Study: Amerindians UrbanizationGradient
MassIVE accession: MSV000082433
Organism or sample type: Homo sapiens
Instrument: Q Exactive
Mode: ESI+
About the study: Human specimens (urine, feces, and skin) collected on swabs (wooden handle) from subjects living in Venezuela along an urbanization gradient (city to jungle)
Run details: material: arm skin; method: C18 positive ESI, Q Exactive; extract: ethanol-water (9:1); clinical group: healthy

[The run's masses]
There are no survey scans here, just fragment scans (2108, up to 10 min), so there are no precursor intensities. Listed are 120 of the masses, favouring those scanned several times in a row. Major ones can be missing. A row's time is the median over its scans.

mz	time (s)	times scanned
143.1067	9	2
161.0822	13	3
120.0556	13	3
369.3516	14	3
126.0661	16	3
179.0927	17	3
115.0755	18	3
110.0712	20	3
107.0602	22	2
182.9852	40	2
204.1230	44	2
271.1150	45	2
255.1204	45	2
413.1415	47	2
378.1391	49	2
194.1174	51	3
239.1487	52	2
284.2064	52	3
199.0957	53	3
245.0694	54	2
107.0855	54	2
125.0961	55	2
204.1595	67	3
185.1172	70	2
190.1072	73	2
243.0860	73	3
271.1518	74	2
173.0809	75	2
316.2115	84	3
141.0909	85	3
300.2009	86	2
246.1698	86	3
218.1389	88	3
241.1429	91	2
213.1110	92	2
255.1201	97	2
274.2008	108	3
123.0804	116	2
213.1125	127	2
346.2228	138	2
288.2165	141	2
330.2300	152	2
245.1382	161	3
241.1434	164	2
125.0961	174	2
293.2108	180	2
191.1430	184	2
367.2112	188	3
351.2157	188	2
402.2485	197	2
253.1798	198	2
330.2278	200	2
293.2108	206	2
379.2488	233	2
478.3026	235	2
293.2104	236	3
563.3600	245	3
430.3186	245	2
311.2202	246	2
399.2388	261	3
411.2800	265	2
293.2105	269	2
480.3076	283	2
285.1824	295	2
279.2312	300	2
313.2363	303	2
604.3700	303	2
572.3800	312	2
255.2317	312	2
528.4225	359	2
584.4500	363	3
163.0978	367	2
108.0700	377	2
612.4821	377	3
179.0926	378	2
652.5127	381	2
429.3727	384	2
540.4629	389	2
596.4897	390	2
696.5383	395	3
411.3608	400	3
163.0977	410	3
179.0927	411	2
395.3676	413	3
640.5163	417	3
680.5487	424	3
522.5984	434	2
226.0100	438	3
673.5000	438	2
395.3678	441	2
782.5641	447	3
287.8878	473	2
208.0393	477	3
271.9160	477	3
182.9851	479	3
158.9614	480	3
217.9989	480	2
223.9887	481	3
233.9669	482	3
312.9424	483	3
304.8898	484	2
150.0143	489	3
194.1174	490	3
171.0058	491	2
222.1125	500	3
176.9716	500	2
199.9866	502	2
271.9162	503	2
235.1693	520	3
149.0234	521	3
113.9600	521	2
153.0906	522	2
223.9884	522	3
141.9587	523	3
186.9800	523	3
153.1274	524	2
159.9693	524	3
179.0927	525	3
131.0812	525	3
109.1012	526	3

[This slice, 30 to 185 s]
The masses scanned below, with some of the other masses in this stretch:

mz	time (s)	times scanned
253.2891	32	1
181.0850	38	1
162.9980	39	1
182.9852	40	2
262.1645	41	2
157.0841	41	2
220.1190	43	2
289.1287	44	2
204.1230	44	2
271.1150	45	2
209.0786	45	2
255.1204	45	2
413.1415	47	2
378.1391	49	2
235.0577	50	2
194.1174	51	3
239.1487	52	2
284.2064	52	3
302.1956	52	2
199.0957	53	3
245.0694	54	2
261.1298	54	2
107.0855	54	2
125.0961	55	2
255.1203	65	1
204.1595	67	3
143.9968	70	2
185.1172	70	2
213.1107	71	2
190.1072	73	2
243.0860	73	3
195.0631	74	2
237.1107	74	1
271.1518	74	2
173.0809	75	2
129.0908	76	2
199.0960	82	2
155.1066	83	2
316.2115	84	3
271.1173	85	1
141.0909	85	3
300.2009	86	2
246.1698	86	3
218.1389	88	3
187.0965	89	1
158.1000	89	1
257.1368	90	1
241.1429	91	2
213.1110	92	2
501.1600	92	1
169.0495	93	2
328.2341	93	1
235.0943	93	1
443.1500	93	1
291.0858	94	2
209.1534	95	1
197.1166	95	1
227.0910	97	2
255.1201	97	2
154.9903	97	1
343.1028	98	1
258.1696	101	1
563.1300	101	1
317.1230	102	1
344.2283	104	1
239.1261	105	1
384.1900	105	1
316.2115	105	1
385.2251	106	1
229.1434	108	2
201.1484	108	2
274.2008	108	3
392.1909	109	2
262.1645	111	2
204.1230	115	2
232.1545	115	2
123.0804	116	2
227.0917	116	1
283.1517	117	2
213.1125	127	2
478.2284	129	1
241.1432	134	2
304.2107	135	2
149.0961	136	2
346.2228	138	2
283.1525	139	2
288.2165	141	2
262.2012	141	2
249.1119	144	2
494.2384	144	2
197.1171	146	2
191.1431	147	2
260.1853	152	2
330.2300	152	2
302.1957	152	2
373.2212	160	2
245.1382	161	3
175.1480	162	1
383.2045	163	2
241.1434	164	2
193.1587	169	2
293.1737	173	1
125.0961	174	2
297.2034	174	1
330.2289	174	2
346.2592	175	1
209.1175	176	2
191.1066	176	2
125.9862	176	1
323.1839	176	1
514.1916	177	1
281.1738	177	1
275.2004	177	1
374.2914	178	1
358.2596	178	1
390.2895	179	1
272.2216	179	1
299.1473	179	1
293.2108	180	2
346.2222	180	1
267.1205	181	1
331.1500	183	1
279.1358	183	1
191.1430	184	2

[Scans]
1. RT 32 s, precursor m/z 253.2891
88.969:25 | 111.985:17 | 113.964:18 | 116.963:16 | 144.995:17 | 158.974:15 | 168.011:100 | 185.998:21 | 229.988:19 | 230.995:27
Composition C18H37+; not identified further. A better scan would help confirm this. Some main peaks are unassigned, so the spectrum may be mixed.

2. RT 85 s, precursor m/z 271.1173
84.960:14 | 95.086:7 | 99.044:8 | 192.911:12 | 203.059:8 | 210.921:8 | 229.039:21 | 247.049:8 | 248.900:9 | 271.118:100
Best ion formula, uncertain: C13H19O6+. A better scan would help confirm this.

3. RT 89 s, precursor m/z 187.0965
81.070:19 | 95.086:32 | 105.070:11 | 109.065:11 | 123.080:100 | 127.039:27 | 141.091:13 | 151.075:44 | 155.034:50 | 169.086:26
Ion C9H15O4+, likely [M+H]+ of C9H14O4; structure open.
Peaks: 169.086 C9H13O3+; 151.075 C9H11O2+; 141.091 C8H13O2+; 127.039 C6H7O3+; 109.065 C7H9O+; 105.070 C8H9+; 95.086 C7H11+; 81.070 C6H9+

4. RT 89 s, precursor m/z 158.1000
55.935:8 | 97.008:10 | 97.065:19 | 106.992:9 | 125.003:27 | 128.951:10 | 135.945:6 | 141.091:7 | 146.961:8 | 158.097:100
Unknown.

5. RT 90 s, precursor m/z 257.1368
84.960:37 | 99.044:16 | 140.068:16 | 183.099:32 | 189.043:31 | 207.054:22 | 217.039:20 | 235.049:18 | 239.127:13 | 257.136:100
Neutral losses: H2O to 239.127.

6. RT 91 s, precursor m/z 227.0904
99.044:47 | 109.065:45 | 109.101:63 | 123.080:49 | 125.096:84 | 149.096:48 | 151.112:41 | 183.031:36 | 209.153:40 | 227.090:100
By mass alone: 151.112 C10H15O+, 109.101 C8H13+, 99.044 C5H7O2+.

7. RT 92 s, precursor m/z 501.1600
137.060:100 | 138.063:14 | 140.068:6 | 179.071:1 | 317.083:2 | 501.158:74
Ion C20H30NaO13+, likely [M+Na]+ of C20H30O13; structure open.
Peaks: 501.158 C20H30NaO13+ precursor; 137.060 C8H9O2+

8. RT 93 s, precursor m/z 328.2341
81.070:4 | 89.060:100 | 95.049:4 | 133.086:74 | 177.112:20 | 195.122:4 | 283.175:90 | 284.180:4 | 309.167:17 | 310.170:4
Tentatively CCOCCOCCOCCOCCOCCOCCO (C14H30O7, [M+NH4]+). Class: Organooxygen compounds.
Possible structures for C14H30O7 [M+NH4]+ (probability): 62% CCOCCOCCOCCOCCOCCOCCO; 38% other
Peaks: 283.175 C12H27O7+; 177.112 C8H17O4+; 89.060 C4H9O2+

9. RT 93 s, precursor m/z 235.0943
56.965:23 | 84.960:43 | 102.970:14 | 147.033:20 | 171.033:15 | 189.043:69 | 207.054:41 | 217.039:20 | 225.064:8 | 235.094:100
Best ion formula, uncertain: C11H16NaO4+. A better scan would help confirm this. Some main peaks are unassigned, so the spectrum may be mixed.

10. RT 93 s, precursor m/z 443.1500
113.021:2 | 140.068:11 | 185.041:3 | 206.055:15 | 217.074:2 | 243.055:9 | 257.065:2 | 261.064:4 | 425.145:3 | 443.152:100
Best ion formula, uncertain: C18H28NaO11+.

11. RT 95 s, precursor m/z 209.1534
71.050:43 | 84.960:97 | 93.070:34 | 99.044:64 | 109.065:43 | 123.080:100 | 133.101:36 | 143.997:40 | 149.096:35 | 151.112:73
Ion C13H21O2+, likely [M+H]+ of C13H20O2; structure open.
Peaks: 151.112 C10H15O+; 149.096 C10H13O+; 109.065 C7H9O+; 99.044 C5H7O2+; 93.070 C7H9+; 71.050 C4H7O+

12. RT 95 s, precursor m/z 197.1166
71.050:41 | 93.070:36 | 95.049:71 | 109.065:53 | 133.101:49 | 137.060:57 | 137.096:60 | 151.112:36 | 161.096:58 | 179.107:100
Neutral losses: H2O to 179.107, 2 H2O to 161.096, CH2O2 to 151.112, C2H4O2 to 137.096. By mass alone: 151.112 C10H15O+, 93.070 C7H9+, 71.050 C4H7O+.

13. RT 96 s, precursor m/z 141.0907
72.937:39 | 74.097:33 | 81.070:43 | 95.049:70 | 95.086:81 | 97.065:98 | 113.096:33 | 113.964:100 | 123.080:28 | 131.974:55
Ion C8H13O2+, likely [M+H]+ of C8H12O2; structure open.
Peaks: 113.096 C7H13O+; 97.065 C6H9O+; 95.086 C7H11+; 95.049 C6H7O+; 81.070 C6H9+

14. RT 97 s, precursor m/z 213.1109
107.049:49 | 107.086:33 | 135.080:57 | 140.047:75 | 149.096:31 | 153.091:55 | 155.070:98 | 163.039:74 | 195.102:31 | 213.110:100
Neutral losses: H2O to 195.102, C2H4O2 to 153.091, CH2O2 + H2O to 149.096. By mass alone: 107.086 C8H11+.

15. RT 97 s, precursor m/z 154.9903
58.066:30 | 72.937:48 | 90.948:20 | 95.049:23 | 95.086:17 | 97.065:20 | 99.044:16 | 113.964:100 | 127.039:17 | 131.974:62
Reads as iron adduct ion (FeC4H7N2O+).

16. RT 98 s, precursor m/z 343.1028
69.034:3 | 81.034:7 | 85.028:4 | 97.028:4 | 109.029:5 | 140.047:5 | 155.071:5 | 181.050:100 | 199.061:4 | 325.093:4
Tentatively COc1cc(C(=O)OCC2OC(O)C(O)C(O)C2O)cc(OC)c1O or a related isomer (C15H20O10, [M+H-H2O]+). Class: Tannins.
Peaks: 181.050 C9H9O4+; 155.071 C8H11O3+; 109.029 C6H5O2+; 85.028 C4H5O2+; 81.034 C5H5O+

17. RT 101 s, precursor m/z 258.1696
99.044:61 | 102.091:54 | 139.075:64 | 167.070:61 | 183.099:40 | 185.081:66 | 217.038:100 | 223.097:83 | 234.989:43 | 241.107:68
Best ion formula, uncertain: C13H24NO4+.
Peaks: 185.081 C9H13O4+; 139.075 C8H11O2+; 99.044 C5H7O2+

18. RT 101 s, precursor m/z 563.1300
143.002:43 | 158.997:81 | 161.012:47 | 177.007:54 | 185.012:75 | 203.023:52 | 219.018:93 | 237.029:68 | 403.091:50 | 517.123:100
Neutral losses: CH2O2 to 517.123.

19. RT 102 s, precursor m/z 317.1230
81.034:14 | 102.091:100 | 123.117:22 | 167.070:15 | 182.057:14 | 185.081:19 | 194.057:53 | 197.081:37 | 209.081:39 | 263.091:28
Ion C14H21O8+, likely [M+H]+ of C14H20O8; structure open.
Peaks: 263.091 C14H15O5+; 209.081 C11H13O4+; 197.081 C10H13O4+; 194.057 C10H10O4+•; 185.081 C9H13O4+; 182.057 C9H10O4+•; 167.070 C9H11O3+; 123.117 C9H15+; 81.034 C5H5O+

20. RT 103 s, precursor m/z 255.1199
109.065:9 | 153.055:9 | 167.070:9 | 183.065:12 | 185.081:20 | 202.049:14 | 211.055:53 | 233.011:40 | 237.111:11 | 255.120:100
Best ion formula, uncertain: C11H20NaO5+. A better scan would help confirm this.

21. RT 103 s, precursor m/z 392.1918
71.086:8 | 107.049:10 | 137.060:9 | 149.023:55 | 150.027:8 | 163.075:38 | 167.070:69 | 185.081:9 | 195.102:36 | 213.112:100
Tentatively Dihydrosyringin, COc1cc(CCCO)cc(OC)c1OC1OC(CO)C(O)C(O)C1O or a related isomer (C17H26O9, [M+NH4]+). Class: Organooxygen compounds.
Peaks: 213.112 C11H17O4+; 195.102 C11H15O3+; 185.081 C9H13O4+; 167.070 C9H11O3+; 163.075 C10H11O2+; 149.023 C8H5O3+; 137.060 C8H9O2+; 107.049 C7H7O+; 71.086 C5H11+

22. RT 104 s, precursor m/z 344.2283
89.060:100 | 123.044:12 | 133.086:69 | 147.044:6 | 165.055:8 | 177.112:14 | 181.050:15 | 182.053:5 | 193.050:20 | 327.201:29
Likely heptaethylene glycol, OCCOCCOCCOCCOCCOCCOCCO (C14H30O8, [M+NH4]+).
Possible structures for C14H30O8 [M+NH4]+ (probability): 80% heptaethylene glycol, OCCOCCOCCOCCOCCOCCOCCO; 20% other
Peaks: 327.201 C14H31O8+; 177.112 C8H17O4+ (*CCOCCOCCOCCO); 165.055 C9H9O3+; 147.044 C9H7O2+; 123.044 C7H7O2+; 89.060 C4H9O2+ (*CCOCCO)

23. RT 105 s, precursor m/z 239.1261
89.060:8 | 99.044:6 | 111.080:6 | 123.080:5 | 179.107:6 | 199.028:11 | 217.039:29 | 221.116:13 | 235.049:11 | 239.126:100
Neutral losses: H2O to 221.116. By mass alone: 89.060 C4H9O2+. Possible markers: 89.060 (polyethylene glycol unit).

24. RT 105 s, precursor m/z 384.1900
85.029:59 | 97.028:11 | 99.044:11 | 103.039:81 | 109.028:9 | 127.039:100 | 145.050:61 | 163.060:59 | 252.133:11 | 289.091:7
By mass alone: 103.039 C4H7O3+, 85.029 C4H5O2+.

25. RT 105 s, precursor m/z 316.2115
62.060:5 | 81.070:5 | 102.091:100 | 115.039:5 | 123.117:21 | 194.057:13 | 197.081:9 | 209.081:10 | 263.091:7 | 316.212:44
Ion C16H30NO5+, likely [M+H]+ of C16H29NO5; structure open.
Possible structures for C16H29NO5 [M+H]+ (probability): 13% COC(=O)CCC(=O)OCCN1C(C)(C)CC(O)CC1(C)C; 87% other
Peaks: 316.212 C16H30NO5+ precursor; 123.117 C9H15+; 115.039 C5H7O3+; 102.091 C5H12NO+; 81.070 C6H9+; 62.060 C2H8NO+

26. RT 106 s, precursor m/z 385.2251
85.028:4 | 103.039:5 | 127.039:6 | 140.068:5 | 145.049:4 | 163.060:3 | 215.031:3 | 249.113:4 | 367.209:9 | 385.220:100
By mass alone: 103.039 C4H7O3+, 85.028 C4H5O2+.

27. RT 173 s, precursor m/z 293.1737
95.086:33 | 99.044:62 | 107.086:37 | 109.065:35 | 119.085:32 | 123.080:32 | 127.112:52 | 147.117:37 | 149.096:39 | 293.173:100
Neutral losses: C6H10O4 to 147.117. Formula candidates: C17H25O4+, score 0.85. If right, neutral C17H24O4, [M+H]+. Under C17H25O4+: assigned product ions: 149.096 C10H13O+, 147.117 C11H15+, 127.112 C8H15O+, 119.085 C9H11+, 109.065 C7H9O+, 107.086 C8H11+, 99.044 C5H7O2+, 95.086 C7H11+.

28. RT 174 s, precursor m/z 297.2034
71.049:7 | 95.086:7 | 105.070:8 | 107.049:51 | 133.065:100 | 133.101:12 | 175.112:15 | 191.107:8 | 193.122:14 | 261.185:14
Best ion formula, uncertain: C17H29O4+.
Peaks: 261.185 C17H25O2+; 193.122 C12H17O2+; 133.065 C9H9O+; 107.049 C7H7O+; 105.070 C8H9+; 95.086 C7H11+; 71.049 C4H7O+

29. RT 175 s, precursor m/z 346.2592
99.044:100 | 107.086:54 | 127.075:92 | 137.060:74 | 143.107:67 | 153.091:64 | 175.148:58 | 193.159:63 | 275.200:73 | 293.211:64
Ion C18H36NO5+, likely [M+NH4]+ of C18H32O5; structure open.
Peaks: 293.211 C18H29O3+; 275.200 C18H27O2+; 175.148 C13H19+; 153.091 C9H13O2+; 143.107 C8H15O2+; 137.060 C8H9O2+; 127.075 C7H11O2+; 107.086 C8H11+; 99.044 C5H7O2+

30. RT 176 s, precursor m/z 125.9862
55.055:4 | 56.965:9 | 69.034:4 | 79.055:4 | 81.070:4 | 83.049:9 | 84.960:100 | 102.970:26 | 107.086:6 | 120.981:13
Reads as calcium adduct ion (CaC3H4NO2+).

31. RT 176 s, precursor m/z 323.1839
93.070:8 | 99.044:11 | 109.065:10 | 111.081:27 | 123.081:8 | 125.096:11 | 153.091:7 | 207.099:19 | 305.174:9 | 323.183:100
Neutral losses: H2O to 305.174. By mass alone: 93.070 C7H9+.

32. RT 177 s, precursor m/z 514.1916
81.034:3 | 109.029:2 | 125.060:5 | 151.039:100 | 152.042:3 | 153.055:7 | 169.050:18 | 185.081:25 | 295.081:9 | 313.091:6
Tentatively COc1cc(C(=O)OCC2OC(Oc3cc(OC)c(OC)c(OC)c3)C(O)C(O)C2O)ccc1O or a related isomer (C23H28O12, [M+NH4]+).
Possible structures for C23H28O12 [M+NH4]+ (probability): 30% COc1cc(C(=O)OCC2OC(Oc3cc(OC)c(OC)c(OC)c3)C(O)C(O)C2O)ccc1O; 70% other
Peaks: 313.091 C14H17O8+; 295.081 C14H15O7+; 185.081 C9H13O4+; 169.050 C8H9O4+; 153.055 C8H9O3+; 151.039 C8H7O3+; 125.060 C7H9O2+

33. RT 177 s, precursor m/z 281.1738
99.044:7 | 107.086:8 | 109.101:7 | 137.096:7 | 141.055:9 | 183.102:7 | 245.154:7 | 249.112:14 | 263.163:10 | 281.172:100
Neutral losses: H2O to 263.163, 2 H2O to 245.154. By mass alone: 109.101 C8H13+, 107.086 C8H11+, 99.044 C5H7O2+.

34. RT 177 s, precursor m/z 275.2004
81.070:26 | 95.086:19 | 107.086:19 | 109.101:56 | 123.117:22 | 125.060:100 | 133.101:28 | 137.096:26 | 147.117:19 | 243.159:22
Ion C18H27O2+, likely [M+H]+ of C18H26O2; structure open.
Possible structures for C18H26O2 [M+H]+ (probability): 15% CC(=O)C=CC=C(C)C=CC12OC1(C)CCCC2(C)C; 6% CC(=O)C=CC=C(C)C=CC1=C(C)C(O)CCC1(C)C; 79% other
Peaks: 147.117 C11H15+; 137.096 C9H13O+; 125.060 C7H9O2+; 123.117 C9H15+; 109.101 C8H13+; 107.086 C8H11+; 95.086 C7H11+; 81.070 C6H9+

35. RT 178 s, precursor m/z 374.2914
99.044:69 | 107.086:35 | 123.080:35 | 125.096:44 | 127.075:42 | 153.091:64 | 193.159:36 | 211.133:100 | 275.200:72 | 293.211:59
By mass alone: 107.086 C8H11+. Formula candidates: C20H40NO5+, score 0.30.

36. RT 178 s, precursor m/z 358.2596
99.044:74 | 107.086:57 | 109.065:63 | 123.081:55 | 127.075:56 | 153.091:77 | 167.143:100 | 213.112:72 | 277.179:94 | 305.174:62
Ion C19H36NO5+, likely [M+NH4]+ of C19H32O5; structure open.
Peaks: 277.179 C17H25O3+; 213.112 C11H17O4+; 167.143 C11H19O+; 153.091 C9H13O2+; 127.075 C7H11O2+; 109.065 C7H9O+; 107.086 C8H11+; 99.044 C5H7O2+

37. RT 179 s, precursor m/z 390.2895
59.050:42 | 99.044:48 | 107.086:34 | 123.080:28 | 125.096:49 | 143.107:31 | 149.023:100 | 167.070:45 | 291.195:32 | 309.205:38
By mass alone: 107.086 C8H11+, 99.044 C5H7O2+, 59.050 C3H7O+.

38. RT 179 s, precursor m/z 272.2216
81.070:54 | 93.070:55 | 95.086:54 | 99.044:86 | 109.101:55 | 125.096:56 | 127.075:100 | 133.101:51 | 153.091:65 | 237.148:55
Ion C15H30NO3+, likely [M+NH4]+ of C15H26O3; structure open.
Peaks: 127.075 C7H11O2+; 109.101 C8H13+; 99.044 C5H7O2+; 95.086 C7H11+; 93.070 C7H9+; 81.070 C6H9+

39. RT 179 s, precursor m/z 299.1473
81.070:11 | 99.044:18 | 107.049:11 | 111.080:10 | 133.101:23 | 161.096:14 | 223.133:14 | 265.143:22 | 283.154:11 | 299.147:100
By mass alone: 99.044 C5H7O2+, 81.070 C6H9+. Formula candidates: C15H23O6+, score 0.41.

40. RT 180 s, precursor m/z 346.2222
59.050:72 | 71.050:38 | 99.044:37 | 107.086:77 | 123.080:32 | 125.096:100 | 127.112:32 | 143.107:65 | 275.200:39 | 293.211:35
Ion C17H32NO6+, likely [M+NH4]+ of C17H28O6; structure open.
Peaks: 143.107 C8H15O2+; 127.112 C8H15O+; 107.086 C8H11+; 99.044 C5H7O2+; 71.050 C4H7O+; 59.050 C3H7O+

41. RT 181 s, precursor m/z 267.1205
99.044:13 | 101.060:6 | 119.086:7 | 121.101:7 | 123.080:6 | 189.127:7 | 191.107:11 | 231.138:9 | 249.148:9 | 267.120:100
Ion C12H20NaO5+, likely [M+Na]+ of C12H20O5; structure open.
Peaks: 267.120 C12H20NaO5+ precursor; 191.107 C12H15O2+; 119.086 C9H11+; 101.060 C5H9O2+; 99.044 C5H7O2+

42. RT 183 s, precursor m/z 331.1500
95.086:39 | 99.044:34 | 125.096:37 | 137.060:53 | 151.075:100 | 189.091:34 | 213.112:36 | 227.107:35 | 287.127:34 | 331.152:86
By mass alone: 99.044 C5H7O2+, 95.086 C7H11+. Formula candidates: C14H23N2O7+, score 0.24.

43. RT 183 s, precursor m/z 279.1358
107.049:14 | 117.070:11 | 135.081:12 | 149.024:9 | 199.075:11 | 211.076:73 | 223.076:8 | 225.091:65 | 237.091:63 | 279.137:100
Ion C19H19O2+, likely [M+H]+ of C19H18O2; structure open.
Possible structures (probability): 26% Oc1ccc2cc1Oc1ccc(cc1)CCC=CC=CC2 as [M+H]+; 4% Oc1ccc2cc1Oc1ccc(cc1)CCC=CC(O)CC2 as [M+H-H2O]+; 70% other
Peaks: 279.137 C19H19O2+ precursor; 237.091 C16H13O2+; 225.091 C15H13O2+; 223.076 C15H11O2+; 211.076 C14H11O2+; 199.075 C13H11O2+; 117.070 C9H9+; 107.049 C7H7O+

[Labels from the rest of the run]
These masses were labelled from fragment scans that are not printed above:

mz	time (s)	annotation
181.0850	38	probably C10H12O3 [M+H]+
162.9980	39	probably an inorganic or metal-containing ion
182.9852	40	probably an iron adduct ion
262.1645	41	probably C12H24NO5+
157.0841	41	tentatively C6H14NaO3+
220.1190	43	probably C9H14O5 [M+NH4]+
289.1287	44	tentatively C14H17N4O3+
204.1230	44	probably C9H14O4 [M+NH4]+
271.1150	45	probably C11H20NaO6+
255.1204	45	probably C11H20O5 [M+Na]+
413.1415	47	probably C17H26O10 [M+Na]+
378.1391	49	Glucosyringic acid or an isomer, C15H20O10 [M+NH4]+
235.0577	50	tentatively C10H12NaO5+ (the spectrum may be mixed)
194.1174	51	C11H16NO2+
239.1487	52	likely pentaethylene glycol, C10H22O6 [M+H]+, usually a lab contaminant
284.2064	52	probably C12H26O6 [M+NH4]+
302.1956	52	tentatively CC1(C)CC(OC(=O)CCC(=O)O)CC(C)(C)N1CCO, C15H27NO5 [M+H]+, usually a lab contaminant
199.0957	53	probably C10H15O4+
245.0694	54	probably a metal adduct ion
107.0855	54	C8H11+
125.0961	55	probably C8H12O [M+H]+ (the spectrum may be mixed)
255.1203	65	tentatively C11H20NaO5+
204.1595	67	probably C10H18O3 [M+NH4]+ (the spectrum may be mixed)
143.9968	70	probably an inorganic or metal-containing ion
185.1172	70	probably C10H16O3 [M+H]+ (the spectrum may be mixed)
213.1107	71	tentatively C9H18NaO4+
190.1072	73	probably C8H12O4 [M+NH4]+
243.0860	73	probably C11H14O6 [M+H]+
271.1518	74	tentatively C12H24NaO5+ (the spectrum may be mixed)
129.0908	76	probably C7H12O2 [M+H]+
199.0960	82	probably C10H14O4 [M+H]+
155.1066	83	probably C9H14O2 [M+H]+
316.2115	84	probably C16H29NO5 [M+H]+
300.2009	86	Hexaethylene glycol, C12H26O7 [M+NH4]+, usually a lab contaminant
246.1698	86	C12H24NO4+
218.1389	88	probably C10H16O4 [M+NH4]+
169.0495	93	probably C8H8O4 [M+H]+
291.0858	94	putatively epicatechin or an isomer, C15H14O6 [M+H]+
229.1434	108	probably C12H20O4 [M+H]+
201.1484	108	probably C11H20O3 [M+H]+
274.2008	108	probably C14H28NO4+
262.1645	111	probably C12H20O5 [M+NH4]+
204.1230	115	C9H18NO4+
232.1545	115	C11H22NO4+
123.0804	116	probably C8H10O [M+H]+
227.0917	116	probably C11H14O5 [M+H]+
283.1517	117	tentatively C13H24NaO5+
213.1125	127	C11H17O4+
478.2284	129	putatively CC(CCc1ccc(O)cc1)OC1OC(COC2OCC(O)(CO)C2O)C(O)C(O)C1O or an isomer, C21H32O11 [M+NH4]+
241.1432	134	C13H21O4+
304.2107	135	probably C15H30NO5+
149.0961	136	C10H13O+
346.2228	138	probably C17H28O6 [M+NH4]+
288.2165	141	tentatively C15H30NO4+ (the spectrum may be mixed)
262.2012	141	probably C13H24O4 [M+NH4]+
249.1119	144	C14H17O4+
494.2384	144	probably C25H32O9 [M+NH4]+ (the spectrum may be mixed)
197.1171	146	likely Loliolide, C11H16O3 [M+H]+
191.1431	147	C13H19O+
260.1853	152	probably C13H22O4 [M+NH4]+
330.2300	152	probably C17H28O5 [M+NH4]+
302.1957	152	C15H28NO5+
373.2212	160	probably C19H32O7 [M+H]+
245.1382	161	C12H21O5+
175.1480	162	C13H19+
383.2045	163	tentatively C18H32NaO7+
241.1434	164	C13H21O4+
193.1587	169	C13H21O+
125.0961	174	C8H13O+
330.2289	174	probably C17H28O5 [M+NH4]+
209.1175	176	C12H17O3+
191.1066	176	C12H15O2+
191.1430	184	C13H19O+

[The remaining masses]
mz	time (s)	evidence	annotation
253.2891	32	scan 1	probably C18H37+ (the spectrum may be mixed)
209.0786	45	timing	probably [M+Na]+ of the molecule that gives 204.1230 (C9H14O4)
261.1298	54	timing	probably [M+Na]+ of the molecule that gives 239.1487 (likely pentaethylene glycol), usually a lab contaminant
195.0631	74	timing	probably [M+Na]+ of the molecule that gives 190.1072 (C8H12O4)
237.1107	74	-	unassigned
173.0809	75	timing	probably [M+H]+ of the molecule that gives 190.1072 (C8H12O4)
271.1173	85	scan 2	tentatively C13H19O6+
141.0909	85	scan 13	probably C8H12O2 [M+H]+
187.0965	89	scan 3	probably C9H14O4 [M+H]+
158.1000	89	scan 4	unassigned
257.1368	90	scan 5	unassigned
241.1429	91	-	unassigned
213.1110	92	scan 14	unassigned
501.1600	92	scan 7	probably C20H30O13 [M+Na]+
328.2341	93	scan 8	tentatively CCOCCOCCOCCOCCOCCOCCO, C14H30O7 [M+NH4]+, usually a lab contaminant
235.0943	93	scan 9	tentatively C11H16NaO4+ (the spectrum may be mixed)
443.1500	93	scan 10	tentatively C18H28NaO11+
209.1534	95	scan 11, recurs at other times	probably C13H20O2 [M+H]+ (perhaps background, or a peak's tail)
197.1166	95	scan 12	unassigned
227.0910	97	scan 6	unassigned
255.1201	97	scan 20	tentatively C11H20NaO5+
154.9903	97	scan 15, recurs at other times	probably an iron adduct ion (perhaps background, or a peak's tail)
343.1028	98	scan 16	tentatively COc1cc(C(=O)OCC2OC(O)C(O)C(O)C2O)cc(OC)c1O or an isomer, C15H20O10 [M+H-H2O]+
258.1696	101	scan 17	tentatively C13H24NO4+
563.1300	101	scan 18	unassigned
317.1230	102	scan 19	probably C14H20O8 [M+H]+
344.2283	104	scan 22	likely heptaethylene glycol, C14H30O8 [M+NH4]+, usually a lab contaminant
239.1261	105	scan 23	unassigned
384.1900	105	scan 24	unassigned
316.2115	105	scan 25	probably C16H29NO5 [M+H]+
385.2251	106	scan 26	unassigned
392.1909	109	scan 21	tentatively Dihydrosyringin or an isomer, C17H26O9 [M+NH4]+
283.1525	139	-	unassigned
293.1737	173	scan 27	unassigned
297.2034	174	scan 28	tentatively C17H29O4+
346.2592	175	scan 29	probably C18H32O5 [M+NH4]+
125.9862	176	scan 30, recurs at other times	probably a calcium adduct ion (perhaps background, or a peak's tail)
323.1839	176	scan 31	unassigned
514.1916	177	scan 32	tentatively COc1cc(C(=O)OCC2OC(Oc3cc(OC)c(OC)c(OC)c3)C(O)C(O)C2O)ccc1O or an isomer, C23H28O12 [M+NH4]+
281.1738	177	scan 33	unassigned
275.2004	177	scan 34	probably C18H26O2 [M+H]+
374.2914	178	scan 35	unassigned
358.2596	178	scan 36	probably C19H32O5 [M+NH4]+
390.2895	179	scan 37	unassigned
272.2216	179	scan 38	probably C15H26O3 [M+NH4]+
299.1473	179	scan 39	unassigned
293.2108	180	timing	probably [M+H-2H2O]+ of the molecule that gives 346.2592 (C18H32O5)
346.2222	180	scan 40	probably C17H28O6 [M+NH4]+
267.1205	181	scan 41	probably C12H20O5 [M+Na]+
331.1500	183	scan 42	unassigned
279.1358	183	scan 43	probably C19H18O2 [M+H]+

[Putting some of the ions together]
- At 44 s, 2 masses probably come from one molecule, C9H14O4: 204.1230 [M+NH4]+ and 209.0786 [M+Na]+.
- At 52 s, 2 masses probably come from one molecule, likely pentaethylene glycol (C10H22O6), usually a lab contaminant: 239.1487 [M+H]+ and 261.1298 [M+Na]+.
- At 73 s, 3 masses probably come from one molecule, C8H12O4: 190.1072 [M+NH4]+, 173.0809 [M+H]+ and 195.0631 [M+Na]+.
- At 175 s, 2 masses probably come from one molecule, C18H32O5: 346.2592 [M+NH4]+ and 293.2108 [M+H-2H2O]+.